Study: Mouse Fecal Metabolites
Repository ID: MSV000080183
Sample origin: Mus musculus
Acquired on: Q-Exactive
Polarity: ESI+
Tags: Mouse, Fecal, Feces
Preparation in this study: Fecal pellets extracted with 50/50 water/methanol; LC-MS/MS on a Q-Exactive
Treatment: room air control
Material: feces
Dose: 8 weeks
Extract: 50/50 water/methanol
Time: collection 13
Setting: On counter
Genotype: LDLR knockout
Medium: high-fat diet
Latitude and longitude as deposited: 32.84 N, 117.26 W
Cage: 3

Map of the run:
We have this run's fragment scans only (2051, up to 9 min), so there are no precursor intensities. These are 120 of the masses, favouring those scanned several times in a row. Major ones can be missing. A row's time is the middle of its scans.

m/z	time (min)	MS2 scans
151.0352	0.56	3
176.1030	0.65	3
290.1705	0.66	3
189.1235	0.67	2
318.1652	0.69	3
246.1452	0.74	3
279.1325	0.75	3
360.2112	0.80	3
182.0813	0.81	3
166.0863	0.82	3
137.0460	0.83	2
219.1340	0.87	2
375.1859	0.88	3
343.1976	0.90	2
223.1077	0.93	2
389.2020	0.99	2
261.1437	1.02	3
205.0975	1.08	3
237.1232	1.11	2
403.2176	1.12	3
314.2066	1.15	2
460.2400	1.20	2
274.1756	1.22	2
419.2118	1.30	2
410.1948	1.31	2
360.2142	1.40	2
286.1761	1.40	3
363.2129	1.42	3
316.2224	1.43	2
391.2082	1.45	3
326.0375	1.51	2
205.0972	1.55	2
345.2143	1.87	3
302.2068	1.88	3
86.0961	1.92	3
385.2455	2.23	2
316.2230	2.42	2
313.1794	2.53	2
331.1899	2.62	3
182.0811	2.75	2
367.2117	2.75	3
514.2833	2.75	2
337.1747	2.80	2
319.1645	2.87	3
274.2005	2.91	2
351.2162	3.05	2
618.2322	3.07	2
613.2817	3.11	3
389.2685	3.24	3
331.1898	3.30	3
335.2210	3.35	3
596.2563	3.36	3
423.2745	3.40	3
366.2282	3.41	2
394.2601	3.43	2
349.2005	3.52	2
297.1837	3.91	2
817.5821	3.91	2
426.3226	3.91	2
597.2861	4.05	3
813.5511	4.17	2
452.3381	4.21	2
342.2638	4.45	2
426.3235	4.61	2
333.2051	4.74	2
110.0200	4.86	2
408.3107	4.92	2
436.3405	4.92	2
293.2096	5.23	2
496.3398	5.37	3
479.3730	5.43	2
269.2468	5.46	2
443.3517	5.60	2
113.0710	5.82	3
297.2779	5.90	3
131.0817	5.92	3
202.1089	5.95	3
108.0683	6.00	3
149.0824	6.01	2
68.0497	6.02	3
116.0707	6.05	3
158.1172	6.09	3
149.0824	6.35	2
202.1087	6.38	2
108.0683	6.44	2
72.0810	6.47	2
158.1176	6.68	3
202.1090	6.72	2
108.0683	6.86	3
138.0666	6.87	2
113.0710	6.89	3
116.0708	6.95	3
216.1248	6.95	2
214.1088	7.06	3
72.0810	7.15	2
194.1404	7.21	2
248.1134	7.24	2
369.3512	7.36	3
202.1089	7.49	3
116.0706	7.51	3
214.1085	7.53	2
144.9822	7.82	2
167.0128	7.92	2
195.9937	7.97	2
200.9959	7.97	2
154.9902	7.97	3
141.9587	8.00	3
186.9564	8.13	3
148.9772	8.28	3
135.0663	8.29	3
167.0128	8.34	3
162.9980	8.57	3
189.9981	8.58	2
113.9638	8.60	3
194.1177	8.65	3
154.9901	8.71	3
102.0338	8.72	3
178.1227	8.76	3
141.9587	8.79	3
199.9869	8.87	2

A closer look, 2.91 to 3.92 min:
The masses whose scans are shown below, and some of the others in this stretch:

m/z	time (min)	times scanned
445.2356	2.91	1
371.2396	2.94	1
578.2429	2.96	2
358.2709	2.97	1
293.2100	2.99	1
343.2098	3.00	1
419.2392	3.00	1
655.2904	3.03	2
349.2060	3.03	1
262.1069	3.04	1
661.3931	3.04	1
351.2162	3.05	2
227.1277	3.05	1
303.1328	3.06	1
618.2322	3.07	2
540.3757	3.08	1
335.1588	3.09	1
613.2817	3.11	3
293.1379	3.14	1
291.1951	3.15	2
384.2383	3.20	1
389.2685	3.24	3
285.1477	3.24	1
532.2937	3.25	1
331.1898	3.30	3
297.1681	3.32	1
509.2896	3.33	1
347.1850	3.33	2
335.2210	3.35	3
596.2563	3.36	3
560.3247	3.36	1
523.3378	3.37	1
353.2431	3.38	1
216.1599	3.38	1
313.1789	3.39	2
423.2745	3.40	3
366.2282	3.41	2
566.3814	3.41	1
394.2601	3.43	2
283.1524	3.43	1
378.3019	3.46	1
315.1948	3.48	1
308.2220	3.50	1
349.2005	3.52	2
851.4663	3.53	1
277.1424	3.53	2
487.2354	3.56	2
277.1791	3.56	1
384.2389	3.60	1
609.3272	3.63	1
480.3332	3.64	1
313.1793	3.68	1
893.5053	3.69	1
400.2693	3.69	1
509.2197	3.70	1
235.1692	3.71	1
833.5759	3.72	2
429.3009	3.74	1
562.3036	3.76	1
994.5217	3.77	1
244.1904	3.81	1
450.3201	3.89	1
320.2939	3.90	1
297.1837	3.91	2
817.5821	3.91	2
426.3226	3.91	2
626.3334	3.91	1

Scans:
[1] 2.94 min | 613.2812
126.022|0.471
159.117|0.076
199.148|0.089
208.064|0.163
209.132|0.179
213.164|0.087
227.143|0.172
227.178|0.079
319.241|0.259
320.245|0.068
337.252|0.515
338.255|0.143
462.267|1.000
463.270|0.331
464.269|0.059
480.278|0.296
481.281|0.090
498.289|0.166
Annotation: Tentatively 3-Sulfocholyltaurine, CC(CCC(=O)NCCS(=O)(=O)O)C1CCC2C3C(O)CC4CC(OS(=O)(=O)O)CCC4(C)C3CC(O)C12C or a related isomer (C26H45NO10S2, [M+NH4]+). Estimated probability 0.52. Class: Steroids and steroid derivatives.
Peak formulas, by exact mass:
- m/z 126.022 C2H8NO3S+
- m/z 159.117 C12H15+
- m/z 199.148 C15H19+
- m/z 208.064 C7H14NO4S+
- m/z 213.164 C16H21+
- m/z 227.143 C16H19O+
- m/z 227.178 C17H23+
- m/z 464.269 C22H42NO7S+
- m/z 498.289 C23H48NO6S2+
Candidates for C26H45NO10S2 [M+NH4]+, with the chance of each:
- 0.28 3-Sulfocholyltaurine, CC(CCC(=O)NCCS(=O)(=O)O)C1CCC2C3C(O)CC4CC(OS(=O)(=O)O)CCC4(C)C3CC(O)C12C
- 0.14 CC(CCC(=O)NCCS(=O)(=O)O)C1CCC2C3C(OS(=O)(=O)O)CC4CC(O)CCC4(C)C3CC(O)C12C
- 0.03 CC(CCC(=O)NCCS(=O)(=O)O)C1CCC2C3C(O)CC4CC(O)CCC4(C)C3CC(OS(=O)(=O)O)C12C (in silico)
- 0.55 not listed

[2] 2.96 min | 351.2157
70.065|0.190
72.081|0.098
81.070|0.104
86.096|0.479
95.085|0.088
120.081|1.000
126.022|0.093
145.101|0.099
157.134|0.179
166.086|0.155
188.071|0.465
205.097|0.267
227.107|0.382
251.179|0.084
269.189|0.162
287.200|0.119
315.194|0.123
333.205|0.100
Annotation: Losses from the precursor: H2O to 333.205, 2 H2O to 315.194, CH2O2 + H2O to 287.200. Small ions: 145.101 C11H13+, 120.081 C8H10N+, 95.085 C7H11+, 86.096 C5H12N+, 81.070 C6H9+, 72.081 C4H10N+, 70.065 C4H8N+. Possible markers: 120.081 (phenylalanine immonium), 86.096 (leucine or isoleucine immonium), 70.065 (proline immonium). Formula: undetermined. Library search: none.

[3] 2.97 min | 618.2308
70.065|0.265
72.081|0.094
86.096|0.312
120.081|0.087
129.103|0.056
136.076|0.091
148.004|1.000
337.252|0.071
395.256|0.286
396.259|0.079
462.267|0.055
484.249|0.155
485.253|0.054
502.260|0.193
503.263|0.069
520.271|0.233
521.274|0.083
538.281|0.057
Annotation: Comes out with scan 1, and together they fit one molecule, C26H45NO10S2, as [M+NH4]+ there and [M+Na]+ here. From this scan alone: Ion formula probably C26H43NNaO10S2+. What was isolated is the M+2 isotope of that ion. Estimated probability 0.59.

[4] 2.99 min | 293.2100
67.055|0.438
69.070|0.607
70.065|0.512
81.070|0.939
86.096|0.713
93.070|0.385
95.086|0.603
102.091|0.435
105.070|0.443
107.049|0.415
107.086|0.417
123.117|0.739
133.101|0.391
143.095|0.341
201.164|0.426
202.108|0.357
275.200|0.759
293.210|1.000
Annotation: Losses from the precursor: H2O to 275.200. Small ions: 133.101 C10H13+, 123.117 C9H15+, 107.086 C8H11+, 105.070 C8H9+, 95.086 C7H11+, 93.070 C7H9+, 86.096 C5H12N+, 81.070 C6H9+, 70.065 C4H8N+, 69.070 C5H9+, 67.055 C5H7+. Possible markers: 86.096 (leucine or isoleucine immonium), 70.065 (proline immonium). Formula: undetermined. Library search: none.

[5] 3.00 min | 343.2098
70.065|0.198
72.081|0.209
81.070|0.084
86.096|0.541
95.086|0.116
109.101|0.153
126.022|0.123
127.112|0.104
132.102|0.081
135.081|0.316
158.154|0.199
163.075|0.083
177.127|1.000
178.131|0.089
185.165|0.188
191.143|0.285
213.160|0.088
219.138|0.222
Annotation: Small ions: 109.101 C8H13+, 95.086 C7H11+, 86.096 C5H12N+, 81.070 C6H9+, 72.081 C4H10N+, 70.065 C4H8N+. Possible markers: 86.096 (leucine or isoleucine immonium), 70.065 (proline immonium). Formula: undetermined. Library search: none.

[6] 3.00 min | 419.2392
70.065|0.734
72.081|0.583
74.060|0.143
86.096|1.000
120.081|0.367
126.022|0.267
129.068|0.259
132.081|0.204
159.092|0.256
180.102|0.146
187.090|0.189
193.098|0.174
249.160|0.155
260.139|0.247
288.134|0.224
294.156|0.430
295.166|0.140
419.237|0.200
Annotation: Small ions: 159.092 C10H11N2+, 132.081 C9H10N+, 120.081 C8H10N+, 86.096 C5H12N+, 74.060 C3H8NO+, 72.081 C4H10N+, 70.065 C4H8N+. Possible markers: 159.092 (tryptophan immonium), 120.081 (phenylalanine immonium), 86.096 (leucine or isoleucine immonium). Formula: undetermined. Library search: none.

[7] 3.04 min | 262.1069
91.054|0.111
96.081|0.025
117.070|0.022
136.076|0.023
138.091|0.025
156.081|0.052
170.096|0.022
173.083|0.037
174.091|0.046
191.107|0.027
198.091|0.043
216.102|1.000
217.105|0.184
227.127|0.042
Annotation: Likely formula C14H15NO4 ([M+H]+, ion C14H16NO4+). Estimated probability 0.97.
Peak formulas, by exact mass:
- m/z 91.054 C7H7+
- m/z 156.081 C11H10N+
- m/z 174.091 C11H12NO+ (loss of C3H4O3)
- m/z 198.091 C13H12NO+ (loss of CH2O2 + H2O)
- m/z 216.102 C13H14NO2+ (loss of CH2O2)

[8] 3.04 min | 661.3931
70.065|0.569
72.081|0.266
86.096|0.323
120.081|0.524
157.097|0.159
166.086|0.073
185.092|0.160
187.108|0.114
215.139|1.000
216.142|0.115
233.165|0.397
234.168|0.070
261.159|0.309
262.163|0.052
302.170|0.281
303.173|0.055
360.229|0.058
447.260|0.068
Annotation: Likely formula C33H52N6O8 ([M+H]+, ion C33H53N6O8+). Estimated probability 0.99. Class: Polypeptides.
Peak formulas, by exact mass:
- m/z 70.065 C4H8N+
- m/z 72.081 C4H10N+
- m/z 86.096 C5H12N+
- m/z 120.081 C8H10N+
- m/z 157.097 C7H13N2O2+
- m/z 166.086 C9H12NO2+
- m/z 185.092 C8H13N2O3+
- m/z 187.108 C8H15N2O3+
- m/z 215.139 C10H19N2O3+
- m/z 233.165 C14H21N2O+
- m/z 261.159 C15H21N2O2+
- m/z 302.170 C13H24N3O5+
- m/z 360.229 C20H30N3O3+
- m/z 447.260 C23H35N4O5+
Candidates for C33H52N6O8 [M+H]+, with the chance of each:
- 0.14 CC(C)CC(NC(=O)C(N)Cc1ccccc1)C(=O)NC(C(=O)NC(CO)C(=O)N1CCCC1C(=O)NC(C(=O)O)C(C)C)C(C)C (in silico)
- 0.86 not listed

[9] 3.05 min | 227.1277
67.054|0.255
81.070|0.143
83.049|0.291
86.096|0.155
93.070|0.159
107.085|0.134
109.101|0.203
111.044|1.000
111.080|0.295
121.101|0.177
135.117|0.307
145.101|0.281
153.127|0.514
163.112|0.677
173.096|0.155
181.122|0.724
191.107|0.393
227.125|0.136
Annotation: Formula only (level 4): ion C12H19O4+; adduct uncertain.
Peak formulas, by exact mass:
- m/z 67.054 C5H7+
- m/z 81.070 C6H9+
- m/z 83.049 C5H7O+
- m/z 93.070 C7H9+
- m/z 107.085 C8H11+
- m/z 109.101 C8H13+
- m/z 111.044 C6H7O2+
- m/z 111.080 C7H11O+
- m/z 121.101 C9H13+
- m/z 135.117 C10H15+ (loss of C2H4O4)
- m/z 145.101 C11H13+
- m/z 153.127 C10H17O+ (loss of C2H2O3)
- m/z 163.112 C11H15O+ (loss of CH2O2 + H2O)
- m/z 173.096 C12H13O+ (loss of 3 H2O)
- m/z 181.122 C11H17O2+ (loss of CH2O2)
- m/z 191.107 C12H15O2+ (loss of 2 H2O)

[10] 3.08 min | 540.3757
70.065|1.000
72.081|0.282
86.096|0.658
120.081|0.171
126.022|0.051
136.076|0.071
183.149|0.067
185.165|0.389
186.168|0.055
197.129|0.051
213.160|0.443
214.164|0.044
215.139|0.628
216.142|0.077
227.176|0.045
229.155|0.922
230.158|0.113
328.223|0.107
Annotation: Likely formula C27H49N5O6 ([M+H]+, ion C27H50N5O6+). Estimated probability 0.98.
Peak formulas, by exact mass:
- m/z 70.065 C4H8N+
- m/z 72.081 C4H10N+
- m/z 86.096 C5H12N+
- m/z 120.081 C8H10N+
- m/z 136.076 C8H10NO+
- m/z 183.149 C10H19N2O+
- m/z 185.165 C10H21N2O+
- m/z 197.129 C10H17N2O2+
- m/z 213.160 C11H21N2O2+
- m/z 215.139 C10H19N2O3+
- m/z 227.176 C12H23N2O2+
- m/z 229.155 C11H21N2O3+
- m/z 328.223 C16H30N3O4+

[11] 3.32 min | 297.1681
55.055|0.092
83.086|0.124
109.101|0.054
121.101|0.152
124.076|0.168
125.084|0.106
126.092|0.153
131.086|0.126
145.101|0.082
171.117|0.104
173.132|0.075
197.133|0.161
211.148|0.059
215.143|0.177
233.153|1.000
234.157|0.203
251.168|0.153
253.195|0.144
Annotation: Likely formula C16H24O5 ([M+H]+, ion C16H25O5+). Estimated probability 0.90.
Peak formulas, by exact mass:
- m/z 55.055 C4H7+
- m/z 83.086 C6H11+
- m/z 109.101 C8H13+
- m/z 121.101 C9H13+
- m/z 131.086 C10H11+
- m/z 145.101 C11H13+
- m/z 171.117 C13H15+
- m/z 173.132 C13H17+
- m/z 197.133 C15H17+
- m/z 215.143 C15H19O+
- m/z 233.153 C15H21O2+ (loss of CH2O2 + H2O)

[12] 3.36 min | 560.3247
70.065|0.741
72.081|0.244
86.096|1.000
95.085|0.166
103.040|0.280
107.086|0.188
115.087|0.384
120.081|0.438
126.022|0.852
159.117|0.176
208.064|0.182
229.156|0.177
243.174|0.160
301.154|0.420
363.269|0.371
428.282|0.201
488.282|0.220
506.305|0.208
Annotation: Losses from the precursor: C5H8O4 to 428.282. Small ions: 159.117 C12H15+, 120.081 C8H10N+, 115.087 C5H11N2O+, 107.086 C8H11+, 95.085 C7H11+, 86.096 C5H12N+, 72.081 C4H10N+, 70.065 C4H8N+. Possible markers: 120.081 (phenylalanine immonium), 86.096 (leucine or isoleucine immonium), 70.065 (proline immonium). Formula: undetermined. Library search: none.

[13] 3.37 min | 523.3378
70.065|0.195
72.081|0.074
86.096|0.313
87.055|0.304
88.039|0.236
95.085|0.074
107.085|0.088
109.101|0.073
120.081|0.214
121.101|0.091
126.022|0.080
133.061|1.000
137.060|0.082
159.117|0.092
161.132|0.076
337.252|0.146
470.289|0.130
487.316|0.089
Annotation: Likely formula C28H46N2O7 ([M+H]+, ion C28H47N2O7+). Estimated probability 0.93. Class: Steroids and steroid derivatives.
Peak formulas, by exact mass:
- m/z 70.065 C4H8N+
- m/z 72.081 C4H10N+
- m/z 86.096 C5H12N+
- m/z 87.055 C3H7N2O+
- m/z 88.039 C3H6NO2+
- m/z 95.085 C7H11+
- m/z 107.085 C8H11+
- m/z 109.101 C8H13+
- m/z 120.081 C8H10N+
- m/z 121.101 C9H13+
- m/z 133.061 C4H9N2O3+
- m/z 137.060 C8H9O2+
- m/z 159.117 C12H15+
- m/z 161.132 C12H17+
- m/z 470.289 C28H40NO5+ (loss of 2 H2O + NH3)
- m/z 487.316 C28H43N2O5+ (loss of 2 H2O)

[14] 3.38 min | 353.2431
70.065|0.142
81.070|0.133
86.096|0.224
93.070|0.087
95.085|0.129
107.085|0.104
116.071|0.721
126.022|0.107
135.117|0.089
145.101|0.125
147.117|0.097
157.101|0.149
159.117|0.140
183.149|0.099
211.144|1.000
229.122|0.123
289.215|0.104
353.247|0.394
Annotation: Formula only (level 4): ion C19H33N2O4+; adduct uncertain.
Peak formulas, by exact mass:
- m/z 70.065 C4H8N+
- m/z 81.070 C6H9+
- m/z 86.096 C5H12N+
- m/z 93.070 C7H9+
- m/z 95.085 C7H11+
- m/z 107.085 C8H11+
- m/z 116.071 C5H10NO2+
- m/z 135.117 C10H15+
- m/z 145.101 C11H13+
- m/z 147.117 C11H15+
- m/z 157.101 C12H13+
- m/z 159.117 C12H15+
- m/z 183.149 C10H19N2O+
- m/z 211.144 C11H19N2O2+
- m/z 353.247 precursor

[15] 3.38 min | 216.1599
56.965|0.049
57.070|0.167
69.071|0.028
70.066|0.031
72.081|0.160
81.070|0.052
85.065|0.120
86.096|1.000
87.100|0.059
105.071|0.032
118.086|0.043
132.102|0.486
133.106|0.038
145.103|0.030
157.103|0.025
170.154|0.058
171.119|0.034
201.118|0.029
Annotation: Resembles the [M+H]+ spectrum of Leu-C7:0 (CCCCCCC(=O)NC(CC(C)C)C(=O)O, m/z 244.1907); the precursor differs by -C2H4. Formula C11H21NO3, [M+H]+. The formula is firmer than the structure.
Peak formulas, by exact mass:
- m/z 57.070 C4H9+
- m/z 69.071 C5H9+
- m/z 85.065 C5H9O+
- m/z 86.096 C5H12N+
- m/z 105.071 C8H9+
- m/z 132.102 C6H14NO2+ (loss of C5H8O)
- m/z 170.154 C10H20NO+ (loss of CH2O2)

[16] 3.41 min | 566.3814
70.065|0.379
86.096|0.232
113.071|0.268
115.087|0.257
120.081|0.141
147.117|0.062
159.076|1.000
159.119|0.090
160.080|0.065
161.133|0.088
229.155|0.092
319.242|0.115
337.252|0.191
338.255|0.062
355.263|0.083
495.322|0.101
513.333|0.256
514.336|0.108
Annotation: Likely formula C30H51N3O7 ([M+H]+, ion C30H52N3O7+). Estimated probability 0.80. Class: Steroids and steroid derivatives.
Peak formulas, by exact mass:
- m/z 70.065 C4H8N+
- m/z 86.096 C5H12N+
- m/z 113.071 C5H9N2O+
- m/z 115.087 C5H11N2O+
- m/z 120.081 C8H10N+
- m/z 147.117 C11H15+
- m/z 159.076 C6H11N2O3+
- m/z 161.133 C12H17+
- m/z 229.155 C11H21N2O3+
- m/z 355.263 C24H35O2+
- m/z 495.322 C30H43N2O4+
- m/z 513.333 C30H45N2O5+ (loss of 2 H2O + NH3)
Candidates for C30H51N3O7 [M+H]+, with the chance of each:
- 0.15 Citrulline-gMCA, CC(CCC(=O)NC(CCCNC(N)=O)C(=O)O)C1CCC2C3C(O)C(O)C4CC(O)CCC4(C)C3CCC12C (in silico)
- 0.85 not listed

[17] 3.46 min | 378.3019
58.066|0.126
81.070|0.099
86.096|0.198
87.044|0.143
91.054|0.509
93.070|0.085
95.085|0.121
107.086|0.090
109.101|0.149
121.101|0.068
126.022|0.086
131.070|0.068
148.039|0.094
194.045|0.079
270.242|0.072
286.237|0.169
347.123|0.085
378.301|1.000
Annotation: Ion formula probably C23H40NO3+. Estimated probability 0.77.
Peak formulas, by exact mass:
- m/z 58.066 C3H8N+
- m/z 81.070 C6H9+
- m/z 86.096 C5H12N+
- m/z 87.044 C4H7O2+
- m/z 91.054 C7H7+
- m/z 93.070 C7H9+
- m/z 95.085 C7H11+
- m/z 107.086 C8H11+
- m/z 109.101 C8H13+
- m/z 121.101 C9H13+
- m/z 131.070 C6H11O3+
- m/z 148.039 C8H6NO2+
- m/z 270.242 C16H32NO2+
- m/z 286.237 C16H32NO3+ (loss of C7H8)
- m/z 378.301 precursor

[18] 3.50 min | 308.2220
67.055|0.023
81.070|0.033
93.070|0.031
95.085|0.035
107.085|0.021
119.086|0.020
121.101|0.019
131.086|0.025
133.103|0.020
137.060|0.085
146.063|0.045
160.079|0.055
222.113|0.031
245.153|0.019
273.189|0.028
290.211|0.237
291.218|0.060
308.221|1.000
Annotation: Ion formula probably C18H30NO3+. Estimated probability 0.75.
Peak formulas, by exact mass:
- m/z 67.055 C5H7+
- m/z 81.070 C6H9+
- m/z 93.070 C7H9+
- m/z 95.085 C7H11+
- m/z 107.085 C8H11+
- m/z 119.086 C9H11+
- m/z 121.101 C9H13+
- m/z 131.086 C10H11+
- m/z 137.060 C8H9O2+
- m/z 222.113 C12H16NO3+ (loss of C6H14)
- m/z 245.153 C16H21O2+
- m/z 290.211 C18H28NO2+ (loss of H2O)
- m/z 291.218 C18H29NO2+•
- m/z 308.221 precursor

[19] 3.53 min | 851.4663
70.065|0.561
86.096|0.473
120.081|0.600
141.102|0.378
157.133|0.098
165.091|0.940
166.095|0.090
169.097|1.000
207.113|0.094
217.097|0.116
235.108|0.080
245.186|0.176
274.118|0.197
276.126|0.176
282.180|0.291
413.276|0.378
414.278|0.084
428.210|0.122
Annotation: Composition C43H63N8O10+; not identified further. Estimated probability 0.90.
Peak formulas, by exact mass:
- m/z 70.065 C4H8N+
- m/z 86.096 C5H12N+
- m/z 120.081 C8H10N+
- m/z 141.102 C7H13N2O+
- m/z 157.133 C8H17N2O+
- m/z 165.091 C10H13O2+
- m/z 169.097 C8H13N2O2+
- m/z 207.113 C11H15N2O2+
- m/z 217.097 C12H13N2O2+
- m/z 235.108 C12H15N2O3+
- m/z 245.186 C12H25N2O3+
- m/z 274.118 C14H16N3O3+
- m/z 282.180 C14H24N3O3+

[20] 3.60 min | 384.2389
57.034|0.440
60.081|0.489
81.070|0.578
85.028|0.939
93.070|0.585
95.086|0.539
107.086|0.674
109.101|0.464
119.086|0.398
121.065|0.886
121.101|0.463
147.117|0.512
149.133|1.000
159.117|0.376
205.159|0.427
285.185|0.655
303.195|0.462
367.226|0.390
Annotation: acylcarnitine; CAR 13:3;O2; C20H33NO6; [M+H]+.
Peak formulas, by exact mass:
- m/z 57.034 C3H5O+
- m/z 60.081 C3H10N+
- m/z 81.070 C6H9+
- m/z 85.028 C4H5O2+
- m/z 93.070 C7H9+
- m/z 95.086 C7H11+
- m/z 107.086 C8H11+
- m/z 109.101 C8H13+
- m/z 119.086 C9H11+
- m/z 121.065 C8H9O+
- m/z 121.101 C9H13+
- m/z 147.117 C11H15+
- m/z 149.133 C11H17+
- m/z 159.117 C12H15+
- m/z 205.159 C14H21O+
- m/z 285.185 C19H25O2+
- m/z 303.195 C19H27O3+

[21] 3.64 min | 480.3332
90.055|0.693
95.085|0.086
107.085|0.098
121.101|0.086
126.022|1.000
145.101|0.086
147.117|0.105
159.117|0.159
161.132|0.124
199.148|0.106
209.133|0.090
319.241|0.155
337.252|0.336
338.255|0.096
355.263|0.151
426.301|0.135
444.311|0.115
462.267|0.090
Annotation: Likely formula C27H45NO6 ([M+H]+, ion C27H46NO6+). Estimated probability 0.99. Class: Steroids and steroid derivatives.
Peak formulas, by exact mass:
- m/z 90.055 C3H8NO2+
- m/z 95.085 C7H11+
- m/z 107.085 C8H11+
- m/z 121.101 C9H13+
- m/z 145.101 C11H13+
- m/z 147.117 C11H15+
- m/z 159.117 C12H15+
- m/z 161.132 C12H17+
- m/z 199.148 C15H19+
- m/z 209.133 C16H17+
- m/z 319.241 C24H31+
- m/z 337.252 C24H33O+
- m/z 355.263 C24H35O2+
- m/z 426.301 C27H40NO3+ (loss of 3 H2O)
- m/z 444.311 C27H42NO4+ (loss of 2 H2O)

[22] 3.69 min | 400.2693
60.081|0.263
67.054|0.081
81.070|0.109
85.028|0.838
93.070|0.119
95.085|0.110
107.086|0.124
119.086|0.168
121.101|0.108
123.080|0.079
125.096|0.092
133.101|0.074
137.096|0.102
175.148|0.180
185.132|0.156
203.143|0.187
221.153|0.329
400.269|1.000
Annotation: Level 3: CAR 14:2;O2 | C21H37NO6 | [M+H]+.
Peak formulas, by exact mass:
- m/z 60.081 C3H10N+
- m/z 67.054 C5H7+
- m/z 81.070 C6H9+
- m/z 85.028 C4H5O2+
- m/z 93.070 C7H9+
- m/z 95.085 C7H11+
- m/z 107.086 C8H11+
- m/z 119.086 C9H11+
- m/z 121.101 C9H13+
- m/z 123.080 C8H11O+
- m/z 125.096 C8H13O+
- m/z 133.101 C10H13+
- m/z 137.096 C9H13O+
- m/z 175.148 C13H19+
- m/z 185.132 C14H17+
- m/z 203.143 C14H19O+
- m/z 221.153 C14H21O2+
- m/z 400.269 precursor

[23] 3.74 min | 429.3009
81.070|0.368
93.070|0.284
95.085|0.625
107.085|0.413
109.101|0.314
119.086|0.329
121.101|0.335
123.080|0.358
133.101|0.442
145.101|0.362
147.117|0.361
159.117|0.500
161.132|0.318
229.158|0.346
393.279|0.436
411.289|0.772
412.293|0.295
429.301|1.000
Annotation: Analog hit: 3-Dehydrocholic acid | CC(CCC(=O)O)C1CCC2C3C(O)CC4CC(=O)CCC4(C)C3CC(O)C12C | [M+H-2H2O]+ | delta +58.0419 | +C3H6O. Ion formula C27H41O4+. The scaffold is a hypothesis.
Peak formulas, by exact mass:
- m/z 95.085 C7H11+
- m/z 107.085 C8H11+
- m/z 109.101 C8H13+
- m/z 119.086 C9H11+
- m/z 121.101 C9H13+
- m/z 123.080 C8H11O+
- m/z 133.101 C10H13+
- m/z 145.101 C11H13+
- m/z 147.117 C11H15+
- m/z 159.117 C12H15+
- m/z 161.132 C12H17+
- m/z 229.158 C16H21O+
- m/z 393.279 C27H37O2+ (loss of 2 H2O)
- m/z 411.289 C27H39O3+ (loss of H2O)
- m/z 429.301 precursor

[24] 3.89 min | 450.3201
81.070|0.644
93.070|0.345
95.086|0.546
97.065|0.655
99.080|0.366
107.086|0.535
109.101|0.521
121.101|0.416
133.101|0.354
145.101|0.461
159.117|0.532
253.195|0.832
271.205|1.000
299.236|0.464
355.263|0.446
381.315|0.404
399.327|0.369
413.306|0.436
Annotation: Composition C26H44NO5+; not identified further. Estimated probability 0.99.
Peak formulas, by exact mass:
- m/z 81.070 C6H9+
- m/z 93.070 C7H9+
- m/z 95.086 C7H11+
- m/z 97.065 C6H9O+
- m/z 99.080 C6H11O+
- m/z 107.086 C8H11+
- m/z 109.101 C8H13+
- m/z 121.101 C9H13+
- m/z 133.101 C10H13+
- m/z 145.101 C11H13+
- m/z 159.117 C12H15+
- m/z 271.205 C19H27O+
- m/z 299.236 C21H31O+
- m/z 355.263 C24H35O2+

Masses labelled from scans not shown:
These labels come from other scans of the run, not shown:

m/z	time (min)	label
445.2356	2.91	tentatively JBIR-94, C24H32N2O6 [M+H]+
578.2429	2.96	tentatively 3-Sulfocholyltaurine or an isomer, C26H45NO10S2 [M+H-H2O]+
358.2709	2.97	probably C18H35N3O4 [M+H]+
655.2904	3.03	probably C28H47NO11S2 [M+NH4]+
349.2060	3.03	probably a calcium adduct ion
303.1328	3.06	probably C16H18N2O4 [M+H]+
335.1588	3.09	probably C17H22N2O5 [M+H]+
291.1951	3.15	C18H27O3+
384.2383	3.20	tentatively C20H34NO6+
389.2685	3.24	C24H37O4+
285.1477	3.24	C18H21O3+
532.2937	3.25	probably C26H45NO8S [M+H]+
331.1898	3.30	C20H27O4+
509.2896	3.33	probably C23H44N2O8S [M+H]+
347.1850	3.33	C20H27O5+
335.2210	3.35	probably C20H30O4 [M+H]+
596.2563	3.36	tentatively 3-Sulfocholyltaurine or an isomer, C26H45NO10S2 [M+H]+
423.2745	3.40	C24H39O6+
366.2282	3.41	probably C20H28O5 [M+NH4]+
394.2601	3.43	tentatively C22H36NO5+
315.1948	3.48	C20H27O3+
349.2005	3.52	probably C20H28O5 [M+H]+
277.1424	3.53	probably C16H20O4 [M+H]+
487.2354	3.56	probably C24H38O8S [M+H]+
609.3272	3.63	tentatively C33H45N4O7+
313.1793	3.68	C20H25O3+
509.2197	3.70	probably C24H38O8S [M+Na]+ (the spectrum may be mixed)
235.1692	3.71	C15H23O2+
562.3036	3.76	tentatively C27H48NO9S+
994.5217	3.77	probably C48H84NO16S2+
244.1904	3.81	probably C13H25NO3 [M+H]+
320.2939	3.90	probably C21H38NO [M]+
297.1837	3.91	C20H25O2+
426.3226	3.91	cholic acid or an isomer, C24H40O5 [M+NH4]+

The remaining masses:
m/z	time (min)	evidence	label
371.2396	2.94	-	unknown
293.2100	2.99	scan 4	unknown
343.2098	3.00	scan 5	unknown
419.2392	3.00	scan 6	unknown
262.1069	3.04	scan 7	probably C14H15NO4 [M+H]+
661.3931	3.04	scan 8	probably C33H52N6O8 [M+H]+
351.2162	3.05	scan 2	unknown
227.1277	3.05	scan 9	C12H19O4+
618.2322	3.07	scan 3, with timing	probably [M+Na]+ of the molecule that gives 613.2817 (tentatively 3-Sulfocholyltaurine or an isomer)
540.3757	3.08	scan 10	probably C27H49N5O6 [M+H]+
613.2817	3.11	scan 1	tentatively 3-Sulfocholyltaurine or an isomer, C26H45NO10S2 [M+NH4]+
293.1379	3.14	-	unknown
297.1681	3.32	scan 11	probably C16H24O5 [M+H]+
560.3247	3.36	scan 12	unknown
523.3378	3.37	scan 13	probably C28H46N2O7 [M+H]+
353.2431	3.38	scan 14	C19H33N2O4+
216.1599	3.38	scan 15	probably C11H21NO3 [M+H]+
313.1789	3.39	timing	probably [M+H-2H2O]+ of the molecule that gives 366.2282 (C20H28O5)
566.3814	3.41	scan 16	probably C30H51N3O7 [M+H]+
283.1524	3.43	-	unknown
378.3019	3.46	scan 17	tentatively C23H40NO3+
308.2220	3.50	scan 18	tentatively C18H30NO3+
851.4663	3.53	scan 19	C43H63N8O10+
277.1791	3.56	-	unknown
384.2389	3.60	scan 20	CAR 13:3;O2, C20H33NO6 [M+H]+
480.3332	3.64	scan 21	probably C27H45NO6 [M+H]+
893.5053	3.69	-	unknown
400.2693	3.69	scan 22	CAR 14:2;O2, C21H37NO6 [M+H]+
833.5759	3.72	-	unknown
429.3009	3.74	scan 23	C27H41O4+
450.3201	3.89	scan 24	C26H44NO5+
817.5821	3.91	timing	probably [2M+H]+ of the molecule that gives 426.3226 (cholic acid or an isomer)
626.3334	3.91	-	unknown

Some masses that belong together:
- At 3.11 min, 2 masses probably come from one molecule, tentatively 3-Sulfocholyltaurine or an isomer (C26H45NO10S2): 613.2817 [M+NH4]+ and 618.2322 [M+Na]+.
- At 3.41 min, 2 masses probably come from one molecule, C20H28O5: 366.2282 [M+NH4]+ and 313.1789 [M+H-2H2O]+.
- At 3.91 min, 2 masses probably come from one molecule, cholic acid or an isomer (C24H40O5): 426.3226 [M+NH4]+ and 817.5821 [2M+H]+.